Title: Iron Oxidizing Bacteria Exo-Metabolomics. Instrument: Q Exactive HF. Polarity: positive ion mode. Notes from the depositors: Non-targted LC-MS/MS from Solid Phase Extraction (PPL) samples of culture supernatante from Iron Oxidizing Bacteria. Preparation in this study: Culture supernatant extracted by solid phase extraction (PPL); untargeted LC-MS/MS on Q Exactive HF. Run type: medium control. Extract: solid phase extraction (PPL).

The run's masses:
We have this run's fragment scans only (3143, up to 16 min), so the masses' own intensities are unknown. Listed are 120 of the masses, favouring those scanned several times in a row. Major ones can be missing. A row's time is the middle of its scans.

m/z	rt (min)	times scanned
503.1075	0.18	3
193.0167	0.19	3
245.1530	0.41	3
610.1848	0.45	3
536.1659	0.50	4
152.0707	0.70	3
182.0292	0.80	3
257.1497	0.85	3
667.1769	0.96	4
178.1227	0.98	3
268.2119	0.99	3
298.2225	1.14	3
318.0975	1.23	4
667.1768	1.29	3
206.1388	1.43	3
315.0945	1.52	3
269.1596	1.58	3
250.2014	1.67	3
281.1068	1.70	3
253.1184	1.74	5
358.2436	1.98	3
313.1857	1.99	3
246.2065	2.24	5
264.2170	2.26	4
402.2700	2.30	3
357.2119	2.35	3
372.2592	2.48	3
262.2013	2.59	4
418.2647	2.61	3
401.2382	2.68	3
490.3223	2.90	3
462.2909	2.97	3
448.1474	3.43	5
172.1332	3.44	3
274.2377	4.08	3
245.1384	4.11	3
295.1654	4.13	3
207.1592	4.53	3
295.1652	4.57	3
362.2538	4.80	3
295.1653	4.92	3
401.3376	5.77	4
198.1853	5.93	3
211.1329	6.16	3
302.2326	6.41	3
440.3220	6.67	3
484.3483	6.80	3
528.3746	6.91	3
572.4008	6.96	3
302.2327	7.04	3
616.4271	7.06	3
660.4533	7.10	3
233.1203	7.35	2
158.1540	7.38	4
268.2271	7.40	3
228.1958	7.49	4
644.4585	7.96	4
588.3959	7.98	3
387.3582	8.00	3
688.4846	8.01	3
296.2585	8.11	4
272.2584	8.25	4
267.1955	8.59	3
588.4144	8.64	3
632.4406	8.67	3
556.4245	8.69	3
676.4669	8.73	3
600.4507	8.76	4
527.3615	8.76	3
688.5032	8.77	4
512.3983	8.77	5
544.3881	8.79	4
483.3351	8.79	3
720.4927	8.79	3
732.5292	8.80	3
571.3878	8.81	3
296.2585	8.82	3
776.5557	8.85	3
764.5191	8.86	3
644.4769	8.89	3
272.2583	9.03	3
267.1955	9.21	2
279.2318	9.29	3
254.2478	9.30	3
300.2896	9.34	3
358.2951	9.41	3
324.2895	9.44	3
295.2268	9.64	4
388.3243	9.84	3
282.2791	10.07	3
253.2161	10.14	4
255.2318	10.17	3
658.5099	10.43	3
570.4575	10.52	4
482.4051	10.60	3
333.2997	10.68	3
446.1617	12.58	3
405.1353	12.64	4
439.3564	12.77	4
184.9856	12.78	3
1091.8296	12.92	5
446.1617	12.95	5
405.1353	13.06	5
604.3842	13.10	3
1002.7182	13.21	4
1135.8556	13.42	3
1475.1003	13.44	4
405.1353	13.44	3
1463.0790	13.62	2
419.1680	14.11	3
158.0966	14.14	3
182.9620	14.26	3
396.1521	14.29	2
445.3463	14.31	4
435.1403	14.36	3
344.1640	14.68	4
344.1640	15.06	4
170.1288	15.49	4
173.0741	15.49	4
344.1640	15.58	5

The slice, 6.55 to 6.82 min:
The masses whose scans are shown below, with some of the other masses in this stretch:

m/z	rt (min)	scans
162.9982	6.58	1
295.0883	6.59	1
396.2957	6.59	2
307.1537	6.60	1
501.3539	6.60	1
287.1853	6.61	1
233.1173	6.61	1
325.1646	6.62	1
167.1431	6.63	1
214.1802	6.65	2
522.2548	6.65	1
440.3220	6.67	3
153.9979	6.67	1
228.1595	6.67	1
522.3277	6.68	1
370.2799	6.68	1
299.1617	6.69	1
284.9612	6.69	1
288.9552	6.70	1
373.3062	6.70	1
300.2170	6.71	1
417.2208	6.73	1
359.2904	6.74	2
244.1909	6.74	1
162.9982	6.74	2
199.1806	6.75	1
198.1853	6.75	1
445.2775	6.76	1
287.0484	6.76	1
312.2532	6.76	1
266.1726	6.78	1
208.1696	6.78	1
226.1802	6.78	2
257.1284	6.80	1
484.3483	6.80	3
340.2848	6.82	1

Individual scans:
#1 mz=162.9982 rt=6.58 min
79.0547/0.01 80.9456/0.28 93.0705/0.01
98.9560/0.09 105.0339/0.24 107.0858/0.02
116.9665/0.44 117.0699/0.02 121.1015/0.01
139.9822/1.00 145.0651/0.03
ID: Likely inorganic or metal-containing ion. Confidence 0.80.

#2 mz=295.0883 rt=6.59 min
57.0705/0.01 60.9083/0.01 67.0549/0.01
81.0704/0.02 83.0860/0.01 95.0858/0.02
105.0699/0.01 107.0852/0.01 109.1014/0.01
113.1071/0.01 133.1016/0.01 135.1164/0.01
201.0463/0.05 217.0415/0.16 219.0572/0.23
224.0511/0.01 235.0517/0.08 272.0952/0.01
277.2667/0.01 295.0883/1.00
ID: Tentatively O=P(Oc1ccccc1)(c1ccccc1)c1ccccc1 (C18H15O2P, [M+H]+). Confidence 0.68. Likely class: Benzene and substituted derivatives.
Peak formulas, by exact mass: 217.0415 C12H10O2P+ loss of C6H6 | 219.0572 C12H12O2P+ loss of C6H4 | 295.0883 C18H16O2P+ precursor
Structure candidates for C18H15O2P [M+H]+, most likely first: O=P(Oc1ccccc1)(c1ccccc1)c1ccccc1 0.68 | something else 0.32

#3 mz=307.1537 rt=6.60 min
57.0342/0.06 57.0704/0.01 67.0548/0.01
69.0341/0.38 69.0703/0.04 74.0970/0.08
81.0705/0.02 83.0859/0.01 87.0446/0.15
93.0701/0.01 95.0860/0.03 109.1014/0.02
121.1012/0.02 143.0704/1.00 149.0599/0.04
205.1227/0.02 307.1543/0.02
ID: Ion C17H23O5+, likely [M+H]+ of C17H22O5; structure open. Confidence 0.88.
Peak formulas, by exact mass: 57.0342 C3H5O+ | 69.0341 C4H5O+ | 69.0703 C5H9+ | 87.0446 C4H7O2+ | 143.0704 C7H11O3+ loss of C10H12O2 | 307.1543 C17H23O5+ precursor

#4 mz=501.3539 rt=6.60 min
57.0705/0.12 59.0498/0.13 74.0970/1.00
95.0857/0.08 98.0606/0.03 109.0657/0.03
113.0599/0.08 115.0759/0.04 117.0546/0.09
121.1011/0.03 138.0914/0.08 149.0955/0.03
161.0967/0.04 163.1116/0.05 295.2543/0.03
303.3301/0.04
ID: Tentative formulas, best first: C26H49N2O7+ 0.65. Assuming C26H49N2O7+: fragments: 163.1116 C11H15O+, 161.0967 C11H13O+, 138.0914 C8H12NO+, 117.0546 C5H9O3+, 113.0599 C6H9O2+, 95.0857 C7H11+, 74.0970 C4H12N+, 59.0498 C3H7O+, 57.0705 C4H9+.

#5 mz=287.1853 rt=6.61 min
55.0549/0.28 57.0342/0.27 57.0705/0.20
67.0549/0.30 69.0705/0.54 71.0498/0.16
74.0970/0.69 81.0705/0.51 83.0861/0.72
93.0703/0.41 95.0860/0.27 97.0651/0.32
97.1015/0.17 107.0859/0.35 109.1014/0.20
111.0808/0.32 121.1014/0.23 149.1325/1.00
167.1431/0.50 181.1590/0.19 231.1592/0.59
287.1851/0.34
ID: Ion C15H27O5+, likely [M+H]+ of C15H26O5; structure open. Confidence 0.84.
Peak formulas, by exact mass: 55.0549 C4H7+ | 57.0342 C3H5O+ | 57.0705 C4H9+ | 67.0549 C5H7+ | 69.0705 C5H9+ | 71.0498 C4H7O+ | 81.0705 C6H9+ | 83.0861 C6H11+ | 93.0703 C7H9+ loss of C8H18O5 | 95.0860 C7H11+ loss of C8H16O5 | 97.0651 C6H9O+ loss of C9H18O4 | 97.1015 C7H13+ loss of C8H14O5 | 107.0859 C8H11+ loss of C7H16O5 | 109.1014 C8H13+ loss of C7H14O5 | 111.0808 C7H11O+ loss of C8H16O4 | 121.1014 C9H13+ loss of C6H14O5 | 149.1325 C11H17+ loss of C4H10O5 | 167.1431 C11H19O+ loss of C4H8O4 | 181.1590 C12H21O+ loss of C3H6O4 | 231.1592 C12H23O4+ loss of C3H4O | 287.1851 C15H27O5+ precursor

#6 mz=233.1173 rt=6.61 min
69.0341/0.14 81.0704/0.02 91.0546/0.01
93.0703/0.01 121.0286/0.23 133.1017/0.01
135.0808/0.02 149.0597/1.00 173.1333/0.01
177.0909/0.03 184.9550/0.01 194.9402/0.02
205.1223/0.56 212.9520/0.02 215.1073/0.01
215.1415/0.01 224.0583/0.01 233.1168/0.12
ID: Tentatively 5-(4-ethoxyphenyl)-3-methyl-5-oxopentanoic acid, CCOc1ccc(C(=O)CC(C)CC(=O)O)cc1 or a related isomer (C14H18O4, [M+H-H2O]+). Confidence 0.52. Likely class: Organooxygen compounds.
Peak formulas, by exact mass: 69.0341 C4H5O+ loss of C10H12O2 | 121.0286 C7H5O2+ loss of C7H12O | 149.0597 C9H9O2+ loss of C5H8O | 205.1223 C13H17O2+ loss of CO | 233.1168 C14H17O3+ precursor
Structure candidates for C14H18O4 [M+H-H2O]+, most likely first: 5-(4-ethoxyphenyl)-3-methyl-5-oxopentanoic acid, CCOc1ccc(C(=O)CC(C)CC(=O)O)cc1 0.29 | something else 0.71

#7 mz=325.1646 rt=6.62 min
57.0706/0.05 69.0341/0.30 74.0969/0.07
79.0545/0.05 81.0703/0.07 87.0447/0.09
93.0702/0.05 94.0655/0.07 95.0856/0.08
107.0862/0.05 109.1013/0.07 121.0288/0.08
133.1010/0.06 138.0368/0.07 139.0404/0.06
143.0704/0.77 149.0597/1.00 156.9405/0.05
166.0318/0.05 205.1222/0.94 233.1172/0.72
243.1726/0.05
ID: Best ion formula, uncertain: C17H25O6+. Confidence 0.70.
Peak formulas, by exact mass: 57.0706 C4H9+ | 69.0341 C4H5O+ | 79.0545 C6H7+ | 81.0703 C6H9+ | 87.0447 C4H7O2+ | 93.0702 C7H9+ | 95.0856 C7H11+ | 107.0862 C8H11+ | 109.1013 C8H13+ | 121.0288 C7H5O2+ | 133.1010 C10H13+ loss of C7H12O6 | 139.0404 C7H7O3+ loss of C10H18O3 | 143.0704 C7H11O3+ loss of C10H14O3 | 149.0597 C9H9O2+ loss of C8H16O4 | 205.1222 C13H17O2+ loss of C4H8O4 | 233.1172 C14H17O3+ loss of C3H8O3

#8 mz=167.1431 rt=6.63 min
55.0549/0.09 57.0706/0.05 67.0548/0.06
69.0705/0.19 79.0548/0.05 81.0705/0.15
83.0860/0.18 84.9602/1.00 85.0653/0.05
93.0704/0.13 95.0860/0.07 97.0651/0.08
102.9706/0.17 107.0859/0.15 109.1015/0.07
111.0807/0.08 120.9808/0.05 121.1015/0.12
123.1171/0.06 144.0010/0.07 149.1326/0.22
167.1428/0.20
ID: The ion is C11H19O+.

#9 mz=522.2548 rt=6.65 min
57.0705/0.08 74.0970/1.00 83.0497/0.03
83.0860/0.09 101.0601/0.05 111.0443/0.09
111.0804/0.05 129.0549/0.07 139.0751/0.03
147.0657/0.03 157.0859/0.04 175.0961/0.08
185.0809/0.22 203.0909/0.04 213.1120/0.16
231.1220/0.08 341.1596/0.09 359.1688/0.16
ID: Small ions: 129.0549 C6H9O3+, 111.0804 C7H11O+, 111.0443 C6H7O2+, 101.0601 C5H9O2+, 83.0860 C6H11+, 74.0970 C4H12N+, 57.0705 C4H9+.

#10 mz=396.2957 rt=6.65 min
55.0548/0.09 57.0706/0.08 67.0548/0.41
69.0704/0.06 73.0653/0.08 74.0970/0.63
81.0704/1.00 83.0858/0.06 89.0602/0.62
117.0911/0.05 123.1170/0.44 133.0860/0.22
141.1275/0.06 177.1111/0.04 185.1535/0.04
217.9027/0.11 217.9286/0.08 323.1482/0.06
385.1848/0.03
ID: Tentative formulas, best first: C19H42NO7+ 0.86. Assuming C19H42NO7+: peaks explained: 185.1535 C11H21O2+, 141.1275 C9H17O+, 133.0860 C6H13O3+, 123.1170 C9H15+, 117.0911 C6H13O2+, 89.0602 C4H9O2+, 83.0858 C6H11+, 81.0704 C6H9+, 73.0653 C4H9O+, 69.0704 C5H9+, 67.0548 C5H7+, 57.0706 C4H9+, 55.0548 C4H7+.

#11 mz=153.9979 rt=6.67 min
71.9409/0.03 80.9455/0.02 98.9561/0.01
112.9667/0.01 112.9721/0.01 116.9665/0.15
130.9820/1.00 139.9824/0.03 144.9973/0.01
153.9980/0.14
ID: Likely inorganic or metal-containing ion. Confidence 0.80.

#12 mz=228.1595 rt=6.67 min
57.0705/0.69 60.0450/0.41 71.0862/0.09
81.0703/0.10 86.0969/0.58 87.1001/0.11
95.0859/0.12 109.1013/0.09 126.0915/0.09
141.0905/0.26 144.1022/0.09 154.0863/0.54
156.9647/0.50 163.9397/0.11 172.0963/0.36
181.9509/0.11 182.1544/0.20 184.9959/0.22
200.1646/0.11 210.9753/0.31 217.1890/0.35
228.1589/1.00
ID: The ion is C12H22NO3+. Confidence 1.00.
Peak formulas, by exact mass: 57.0705 C4H9+ loss of C8H13NO3 | 60.0450 C2H6NO+ loss of C10H16O2 | 71.0862 C5H11+ loss of C7H11NO3 | 81.0703 C6H9+ loss of C6H13NO3 | 86.0969 C5H12N+ loss of C7H10O3 | 95.0859 C7H11+ loss of C5H11NO3 | 109.1013 C8H13+ loss of C4H9NO3 | 126.0915 C7H12NO+ loss of C5H10O2 | 141.0905 C8H13O2+ loss of C4H9NO | 144.1022 C7H14NO2+ loss of C5H8O | 154.0863 C8H12NO2+ loss of C4H10O | 182.1544 C11H20NO+ loss of CH2O2 | 200.1646 C11H22NO2+ loss of CO | 228.1589 C12H22NO3+ precursor

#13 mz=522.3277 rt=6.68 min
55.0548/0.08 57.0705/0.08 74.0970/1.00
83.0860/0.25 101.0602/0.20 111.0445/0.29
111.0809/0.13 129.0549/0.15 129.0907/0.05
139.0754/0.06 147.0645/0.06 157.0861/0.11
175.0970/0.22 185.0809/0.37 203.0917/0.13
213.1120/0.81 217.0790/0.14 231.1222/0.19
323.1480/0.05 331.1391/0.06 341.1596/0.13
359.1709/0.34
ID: Small ions: 157.0861 C8H13O3+, 129.0549 C6H9O3+, 111.0809 C7H11O+, 111.0445 C6H7O2+, 101.0602 C5H9O2+, 83.0860 C6H11+, 74.0970 C4H12N+, 57.0705 C4H9+, 55.0548 C4H7+.

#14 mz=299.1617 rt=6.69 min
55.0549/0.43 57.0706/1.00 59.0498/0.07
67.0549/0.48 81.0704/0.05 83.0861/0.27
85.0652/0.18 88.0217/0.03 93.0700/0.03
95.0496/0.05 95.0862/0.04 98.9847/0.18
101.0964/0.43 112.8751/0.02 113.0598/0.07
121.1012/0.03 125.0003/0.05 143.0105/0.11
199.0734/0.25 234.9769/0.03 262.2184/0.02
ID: C12H27O6P, seen as [M+H]+; assigned to Bis(2-butoxyethyl) hydrogen phosphate, CCCCOCCOP(=O)(O)OCCOCCCC. Confidence 0.94. Likely class: Organic phosphoric acids and derivatives.
Peak formulas, by exact mass: 55.0549 C4H7+ | 57.0706 C4H9+ | 59.0498 C3H7O+ | 67.0549 C5H7+ | 81.0704 C6H9+ | 83.0861 C6H11+ | 85.0652 C5H9O+ | 95.0496 C6H7O+ | 98.9847 H4O4P+ | 101.0964 C6H13O+ loss of C6H15O5P | 113.0598 C6H9O2+ | 125.0003 C2H6O4P+ loss of C10H22O2 | 143.0105 C2H8O5P+ loss of C10H20O | 199.0734 C6H16O5P+ loss of C6H12O
Structure candidates for C12H27O6P [M+H]+, most likely first: Bis(2-butoxyethyl) hydrogen phosphate, CCCCOCCOP(=O)(O)OCCOCCCC 0.94 | something else 0.06

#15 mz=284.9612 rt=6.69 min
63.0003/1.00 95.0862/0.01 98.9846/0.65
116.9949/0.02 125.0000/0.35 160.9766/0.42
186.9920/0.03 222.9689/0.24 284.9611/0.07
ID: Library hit: Tris(2-chloroethyl) phosphate; C6H12Cl3O4P; [M+H]+; O=P(OCCCl)(OCCCl)OCCCl. No standard was run, so an isomer is possible. Belongs to Organic acids and derivatives > Organic phosphoric acids and derivatives.

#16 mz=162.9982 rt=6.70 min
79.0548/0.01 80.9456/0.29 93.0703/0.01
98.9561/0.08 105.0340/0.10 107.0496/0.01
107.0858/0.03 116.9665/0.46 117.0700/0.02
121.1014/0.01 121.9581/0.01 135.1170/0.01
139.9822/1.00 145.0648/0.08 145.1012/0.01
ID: Likely inorganic or metal-containing ion. A better scan would help confirm this. Confidence 0.78.

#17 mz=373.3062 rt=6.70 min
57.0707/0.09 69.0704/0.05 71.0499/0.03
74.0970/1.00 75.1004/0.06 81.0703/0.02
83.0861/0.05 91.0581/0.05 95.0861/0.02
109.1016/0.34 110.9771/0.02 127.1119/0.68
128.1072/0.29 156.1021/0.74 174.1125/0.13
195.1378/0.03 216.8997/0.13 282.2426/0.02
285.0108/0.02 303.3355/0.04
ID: Ion C20H41N2O4+, likely [M+NH4]+ of C20H37NO4; structure open. Confidence 0.75.
Peak formulas, by exact mass: 57.0707 C4H9+ | 69.0704 C5H9+ | 74.0970 C4H12N+ | 83.0861 C6H11+ | 109.1016 C8H13+ | 127.1119 C8H15O+ | 128.1072 C7H14NO+ | 156.1021 C8H14NO2+ | 174.1125 C8H16NO3+ loss of C12H25NO

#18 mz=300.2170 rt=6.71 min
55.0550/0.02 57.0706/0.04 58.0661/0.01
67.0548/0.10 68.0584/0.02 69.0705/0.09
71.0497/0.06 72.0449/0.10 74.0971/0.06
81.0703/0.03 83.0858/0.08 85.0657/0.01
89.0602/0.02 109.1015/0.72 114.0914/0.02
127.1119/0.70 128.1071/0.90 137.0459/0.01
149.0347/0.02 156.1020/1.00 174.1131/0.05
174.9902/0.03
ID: Ion C16H30NO4+, likely [M+H]+ of C16H29NO4; structure open. Confidence 0.87.
Peak formulas, by exact mass: 67.0548 C5H7+ | 69.0705 C5H9+ | 71.0497 C4H7O+ | 72.0449 C3H6NO+ | 74.0971 C4H12N+ | 83.0858 C6H11+ | 109.1015 C8H13+ loss of C8H17NO4 | 127.1119 C8H15O+ loss of C8H15NO3 | 128.1071 C7H14NO+ loss of C9H16O3 | 156.1020 C8H14NO2+ loss of C8H16O2 | 174.1131 C8H16NO3+ loss of C8H14O

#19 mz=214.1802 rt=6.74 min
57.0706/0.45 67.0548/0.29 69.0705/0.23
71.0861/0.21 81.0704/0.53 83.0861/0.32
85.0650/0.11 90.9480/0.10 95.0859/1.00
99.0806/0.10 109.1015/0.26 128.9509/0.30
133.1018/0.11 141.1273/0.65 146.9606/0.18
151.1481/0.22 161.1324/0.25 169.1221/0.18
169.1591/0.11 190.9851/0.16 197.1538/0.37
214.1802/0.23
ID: The ion is C12H24NO2+. Confidence 1.00.
Peak formulas, by exact mass: 57.0706 C4H9+ loss of C8H15NO2 | 67.0548 C5H7+ loss of C7H17NO2 | 69.0705 C5H9+ loss of C7H15NO2 | 71.0861 C5H11+ loss of C7H13NO2 | 81.0704 C6H9+ loss of C6H15NO2 | 83.0861 C6H11+ loss of C6H13NO2 | 85.0650 C5H9O+ loss of C7H15NO | 95.0859 C7H11+ loss of C5H13NO2 | 99.0806 C6H11O+ loss of C6H13NO | 109.1015 C8H13+ loss of C4H11NO2 | 133.1018 C10H13+ | 141.1273 C9H17O+ loss of C3H7NO | 151.1481 C11H19+ loss of CH5NO2 | 161.1324 C12H17+ loss of 2 H2O + NH3 | 169.1221 C10H17O2+ loss of C2H7N | 169.1591 C11H21O+ loss of CH3NO | 197.1538 C12H21O2+ loss of NH3 | 214.1802 C12H24NO2+ precursor

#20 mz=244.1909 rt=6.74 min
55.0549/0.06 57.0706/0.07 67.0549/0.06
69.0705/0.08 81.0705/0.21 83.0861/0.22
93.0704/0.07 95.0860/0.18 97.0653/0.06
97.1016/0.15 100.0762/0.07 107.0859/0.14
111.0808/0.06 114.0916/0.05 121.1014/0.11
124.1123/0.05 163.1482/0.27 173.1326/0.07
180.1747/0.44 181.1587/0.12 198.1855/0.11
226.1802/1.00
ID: Ion C13H26NO3+, likely [M+H]+ of C13H25NO3; structure open. Confidence 0.98. Likely class: Fatty Acyls.
Peak formulas, by exact mass: 55.0549 C4H7+ loss of C9H19NO3 | 57.0706 C4H9+ loss of C9H17NO3 | 67.0549 C5H7+ loss of C8H19NO3 | 69.0705 C5H9+ loss of C8H17NO3 | 81.0705 C6H9+ loss of C7H17NO3 | 83.0861 C6H11+ loss of C7H15NO3 | 93.0704 C7H9+ | 95.0860 C7H11+ loss of C6H15NO3 | 97.0653 C6H9O+ loss of C7H17NO2 | 97.1016 C7H13+ loss of C6H13NO3 | 100.0762 C5H10NO+ loss of C8H16O2 | 107.0859 C8H11+ | 111.0808 C7H11O+ loss of C6H15NO2 | 114.0916 C6H12NO+ loss of C7H14O2 | 121.1014 C9H13+ | 124.1123 C8H14N+ loss of C5H12O3 | 163.1482 C12H19+ | 173.1326 C13H17+ | 180.1747 C12H22N+ loss of CH2O2 + H2O | 181.1587 C12H21O+ loss of CH5NO2 | 198.1855 C12H24NO+ loss of CH2O2 | 226.1802 C13H24NO2+ loss of H2O
Structure candidates for C13H25NO3 [M+H]+, most likely first: 13-amino-13-oxotridecanoic acid, NC(=O)CCCCCCCCCCCC(=O)O (in silico) 0.21 | something else 0.79

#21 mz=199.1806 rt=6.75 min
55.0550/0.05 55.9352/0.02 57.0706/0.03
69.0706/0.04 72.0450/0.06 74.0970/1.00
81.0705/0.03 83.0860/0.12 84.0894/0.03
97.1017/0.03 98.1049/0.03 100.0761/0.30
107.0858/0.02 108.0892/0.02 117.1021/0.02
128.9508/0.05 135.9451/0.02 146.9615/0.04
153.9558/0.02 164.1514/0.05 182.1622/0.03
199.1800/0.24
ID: Ion C11H23N2O+, likely [M+H]+ of C11H22N2O; structure open. Confidence 0.93. Likely class: Organic carbonic acids and derivatives.
Peak formulas, by exact mass: 55.0550 C4H7+ loss of C7H16N2O | 69.0706 C5H9+ loss of C6H14N2O | 72.0450 C3H6NO+ loss of C8H17N | 74.0970 C4H12N+ loss of C7H11NO | 83.0860 C6H11+ loss of C5H12N2O | 100.0761 C5H10NO+ loss of C6H13N | 199.1800 C11H23N2O+ precursor
Structure candidates for C11H22N2O [M+H]+, most likely first: 3-cyclohexyl-1,1-diethylurea, CCN(CC)C(=O)NC1CCCCC1 0.20 | something else 0.80

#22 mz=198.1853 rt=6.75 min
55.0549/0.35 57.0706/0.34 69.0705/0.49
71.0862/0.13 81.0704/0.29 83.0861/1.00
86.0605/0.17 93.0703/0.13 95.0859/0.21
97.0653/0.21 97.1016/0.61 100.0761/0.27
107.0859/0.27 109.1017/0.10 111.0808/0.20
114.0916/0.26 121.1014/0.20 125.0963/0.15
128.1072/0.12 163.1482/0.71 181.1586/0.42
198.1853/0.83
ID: The ion is C12H24NO+. Confidence 1.00. Likely class: Fatty Acyls.
Peak formulas, by exact mass: 55.0549 C4H7+ loss of C8H17NO | 57.0706 C4H9+ loss of C8H15NO | 69.0705 C5H9+ loss of C7H15NO | 71.0862 C5H11+ loss of C7H13NO | 81.0704 C6H9+ loss of C6H15NO | 83.0861 C6H11+ loss of C6H13NO | 86.0605 C4H8NO+ loss of C8H16 | 93.0703 C7H9+ | 95.0859 C7H11+ loss of C5H13NO | 97.0653 C6H9O+ loss of C6H15N | 97.1016 C7H13+ loss of C5H11NO | 100.0761 C5H10NO+ loss of C7H14 | 107.0859 C8H11+ | 109.1017 C8H13+ loss of C4H11NO | 111.0808 C7H11O+ loss of C5H13N | 114.0916 C6H12NO+ loss of C6H12 | 121.1014 C9H13+ | 125.0963 C8H13O+ loss of C4H11N | 128.1072 C7H14NO+ loss of C5H10 | 163.1482 C12H19+ loss of H2O + NH3 | 181.1586 C12H21O+ loss of NH3 | 198.1853 C12H24NO+ precursor

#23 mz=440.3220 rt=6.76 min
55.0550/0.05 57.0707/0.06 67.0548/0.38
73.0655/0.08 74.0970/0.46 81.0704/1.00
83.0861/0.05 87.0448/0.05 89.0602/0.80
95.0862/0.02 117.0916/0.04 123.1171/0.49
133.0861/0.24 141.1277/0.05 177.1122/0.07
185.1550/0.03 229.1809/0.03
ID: Best ion formula, uncertain: C21H46NO8+. This spectrum alone may not be enough to confirm it. Confidence 0.65.
Peak formulas, by exact mass: 55.0550 C4H7+ | 57.0707 C4H9+ | 67.0548 C5H7+ | 73.0655 C4H9O+ | 81.0704 C6H9+ | 83.0861 C6H11+ | 87.0448 C4H7O2+ | 89.0602 C4H9O2+ | 117.0916 C6H13O2+ | 123.1171 C9H15+ | 133.0861 C6H13O3+ | 141.1277 C9H17O+ | 177.1122 C8H17O4+

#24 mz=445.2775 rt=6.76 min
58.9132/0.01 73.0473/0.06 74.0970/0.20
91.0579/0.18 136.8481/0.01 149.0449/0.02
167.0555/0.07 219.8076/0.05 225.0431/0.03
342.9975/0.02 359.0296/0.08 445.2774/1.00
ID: Small ions: 149.0449 C5H9O5+, 74.0970 C4H12N+.

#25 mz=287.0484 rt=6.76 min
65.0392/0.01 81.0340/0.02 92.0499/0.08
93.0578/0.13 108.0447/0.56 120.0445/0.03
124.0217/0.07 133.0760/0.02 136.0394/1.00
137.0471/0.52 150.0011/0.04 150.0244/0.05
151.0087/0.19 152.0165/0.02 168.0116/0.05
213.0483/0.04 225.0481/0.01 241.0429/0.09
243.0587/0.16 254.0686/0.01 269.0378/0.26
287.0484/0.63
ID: Ion C14H11N2O3S+, likely [M+H]+ of C14H10N2O3S; structure open. Confidence 0.99.
Peak formulas, by exact mass: 92.0499 C6H6N+ loss of C8H5NO3S | 93.0578 C6H7N+• | 108.0447 C6H6NO+ loss of C8H5NO2S | 124.0217 C6H6NS+ loss of C8H5NO3 | 136.0394 C7H6NO2+ loss of C7H5NOS | 137.0471 C7H7NO2+• | 150.0011 C7H4NOS+ loss of C7H7NO2 | 151.0087 C7H5NOS+• | 168.0116 C7H6NO2S+ loss of C7H5NO | 241.0429 C13H9N2OS+ loss of CH2O2 | 243.0587 C13H11N2OS+ loss of CO2 | 287.0484 C14H11N2O3S+ precursor
Structure candidates for C14H10N2O3S [M+H]+, most likely first: O=C(O)c1ccc(Nn2c(=O)sc3ccccc32)cc1 (in silico) 0.05 | O=C(O)c1ccc(NSc2nc3ccccc3o2)cc1 (in silico) 0.05 | something else 0.90

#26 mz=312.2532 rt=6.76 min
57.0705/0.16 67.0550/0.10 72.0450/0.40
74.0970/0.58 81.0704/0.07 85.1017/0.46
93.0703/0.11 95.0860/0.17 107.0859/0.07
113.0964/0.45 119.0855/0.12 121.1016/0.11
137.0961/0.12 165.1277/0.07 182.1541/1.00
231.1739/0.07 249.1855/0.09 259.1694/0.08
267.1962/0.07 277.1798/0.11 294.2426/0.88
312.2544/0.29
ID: The ion is C18H34NO3+. Confidence 1.00.
Peak formulas, by exact mass: 57.0705 C4H9+ | 67.0550 C5H7+ | 72.0450 C3H6NO+ | 74.0970 C4H12N+ | 81.0704 C6H9+ | 85.1017 C6H13+ | 93.0703 C7H9+ | 95.0860 C7H11+ | 107.0859 C8H11+ | 113.0964 C7H13O+ loss of C11H21NO2 | 119.0855 C9H11+ | 121.1016 C9H13+ loss of C9H21NO3 | 137.0961 C9H13O+ loss of C9H21NO2 | 165.1277 C11H17O+ loss of C7H17NO2 | 182.1541 C11H20NO+ loss of C7H14O2 | 249.1855 C16H25O2+ | 267.1962 C16H27O3+ loss of C2H7N | 312.2544 C18H34NO3+ precursor
Structure candidates for C18H30O3 [M+NH4]+, most likely first: 8-(5-hexylfuran-2-yl)octanoic acid, CCCCCCc1ccc(CCCCCCCC(=O)O)o1 0.16 | something else 0.84

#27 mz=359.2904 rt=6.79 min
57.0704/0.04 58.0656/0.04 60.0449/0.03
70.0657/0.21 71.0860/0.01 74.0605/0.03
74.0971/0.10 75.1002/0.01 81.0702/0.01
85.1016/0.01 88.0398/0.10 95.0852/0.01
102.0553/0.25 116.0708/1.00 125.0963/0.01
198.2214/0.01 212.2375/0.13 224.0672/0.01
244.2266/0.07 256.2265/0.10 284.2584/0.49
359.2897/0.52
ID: Best ion formula, uncertain: C19H39N2O4+. Confidence 0.73.
Peak formulas, by exact mass: 70.0657 C4H8N+ | 74.0971 C4H12N+ | 88.0398 C3H6NO2+ | 102.0553 C4H8NO2+ | 116.0708 C5H10NO2+ | 212.2375 C14H30N+ loss of C5H9NO4 | 359.2897 C19H39N2O4+ precursor

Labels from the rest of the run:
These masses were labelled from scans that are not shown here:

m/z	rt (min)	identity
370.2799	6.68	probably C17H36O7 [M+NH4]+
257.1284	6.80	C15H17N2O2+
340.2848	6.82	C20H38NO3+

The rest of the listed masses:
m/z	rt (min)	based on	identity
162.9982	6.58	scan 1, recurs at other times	probably an inorganic or metal-containing ion (perhaps background, or a peak's tail)
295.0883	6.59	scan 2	tentatively O=P(Oc1ccccc1)(c1ccccc1)c1ccccc1, C18H15O2P [M+H]+, usually a lab contaminant
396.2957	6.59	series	probably a PEG-type polymer or detergent, in a series 44.026 Da apart in neutral mass
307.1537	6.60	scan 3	probably C17H22O5 [M+H]+
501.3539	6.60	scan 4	no label
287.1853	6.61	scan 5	probably C15H26O5 [M+H]+
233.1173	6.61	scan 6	tentatively 5-(4-ethoxyphenyl)-3-methyl-5-oxopentanoic acid or an isomer, C14H18O4 [M+H-H2O]+
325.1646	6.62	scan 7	tentatively C17H25O6+
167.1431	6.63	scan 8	probably C11H19O+
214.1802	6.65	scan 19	C12H24NO2+
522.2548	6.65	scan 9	no label
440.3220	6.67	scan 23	tentatively C21H46NO8+, in a PEG-type series, so probably a contaminant
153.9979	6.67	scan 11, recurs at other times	probably an inorganic or metal-containing ion (perhaps background, or a peak's tail)
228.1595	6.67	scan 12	C12H22NO3+
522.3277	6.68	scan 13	no label
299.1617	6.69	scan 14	Bis(2-butoxyethyl) hydrogen phosphate, C12H27O6P [M+H]+, usually a lab contaminant
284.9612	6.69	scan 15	putatively Tris(2-chloroethyl) phosphate, C6H12Cl3O4P [M+H]+, usually a lab contaminant
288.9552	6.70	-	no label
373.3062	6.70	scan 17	probably C20H37NO4 [M+NH4]+
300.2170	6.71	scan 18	probably C16H29NO4 [M+H]+
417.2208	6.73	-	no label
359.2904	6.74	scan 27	tentatively C19H39N2O4+
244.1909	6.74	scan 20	probably C13H25NO3 [M+H]+
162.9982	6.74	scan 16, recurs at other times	probably an inorganic or metal-containing ion (perhaps background, or a peak's tail)
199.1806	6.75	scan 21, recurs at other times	probably C11H22N2O [M+H]+ (perhaps background, or a peak's tail)
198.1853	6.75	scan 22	C12H24NO+
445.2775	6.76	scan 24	no label
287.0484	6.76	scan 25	probably C14H10N2O3S [M+H]+
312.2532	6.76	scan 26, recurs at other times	C18H34NO3+ (perhaps background, or a peak's tail)
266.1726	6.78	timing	probably [M+Na]+ of the molecule that gives 244.1909 (C13H25NO3)
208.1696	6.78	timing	probably [M+H-2H2O]+ of the molecule that gives 244.1909 (C13H25NO3)
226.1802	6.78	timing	probably [M+H-H2O]+ of the molecule that gives 244.1909 (C13H25NO3)
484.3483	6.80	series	probably a PEG-type polymer or detergent, in a series 44.026 Da apart in neutral mass

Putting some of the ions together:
- At 6.74 min, 4 masses probably come from one molecule, C13H25NO3: 244.1909 [M+H]+, 266.1726 [M+Na]+, 226.1802 [M+H-H2O]+ and 208.1696 [M+H-2H2O]+.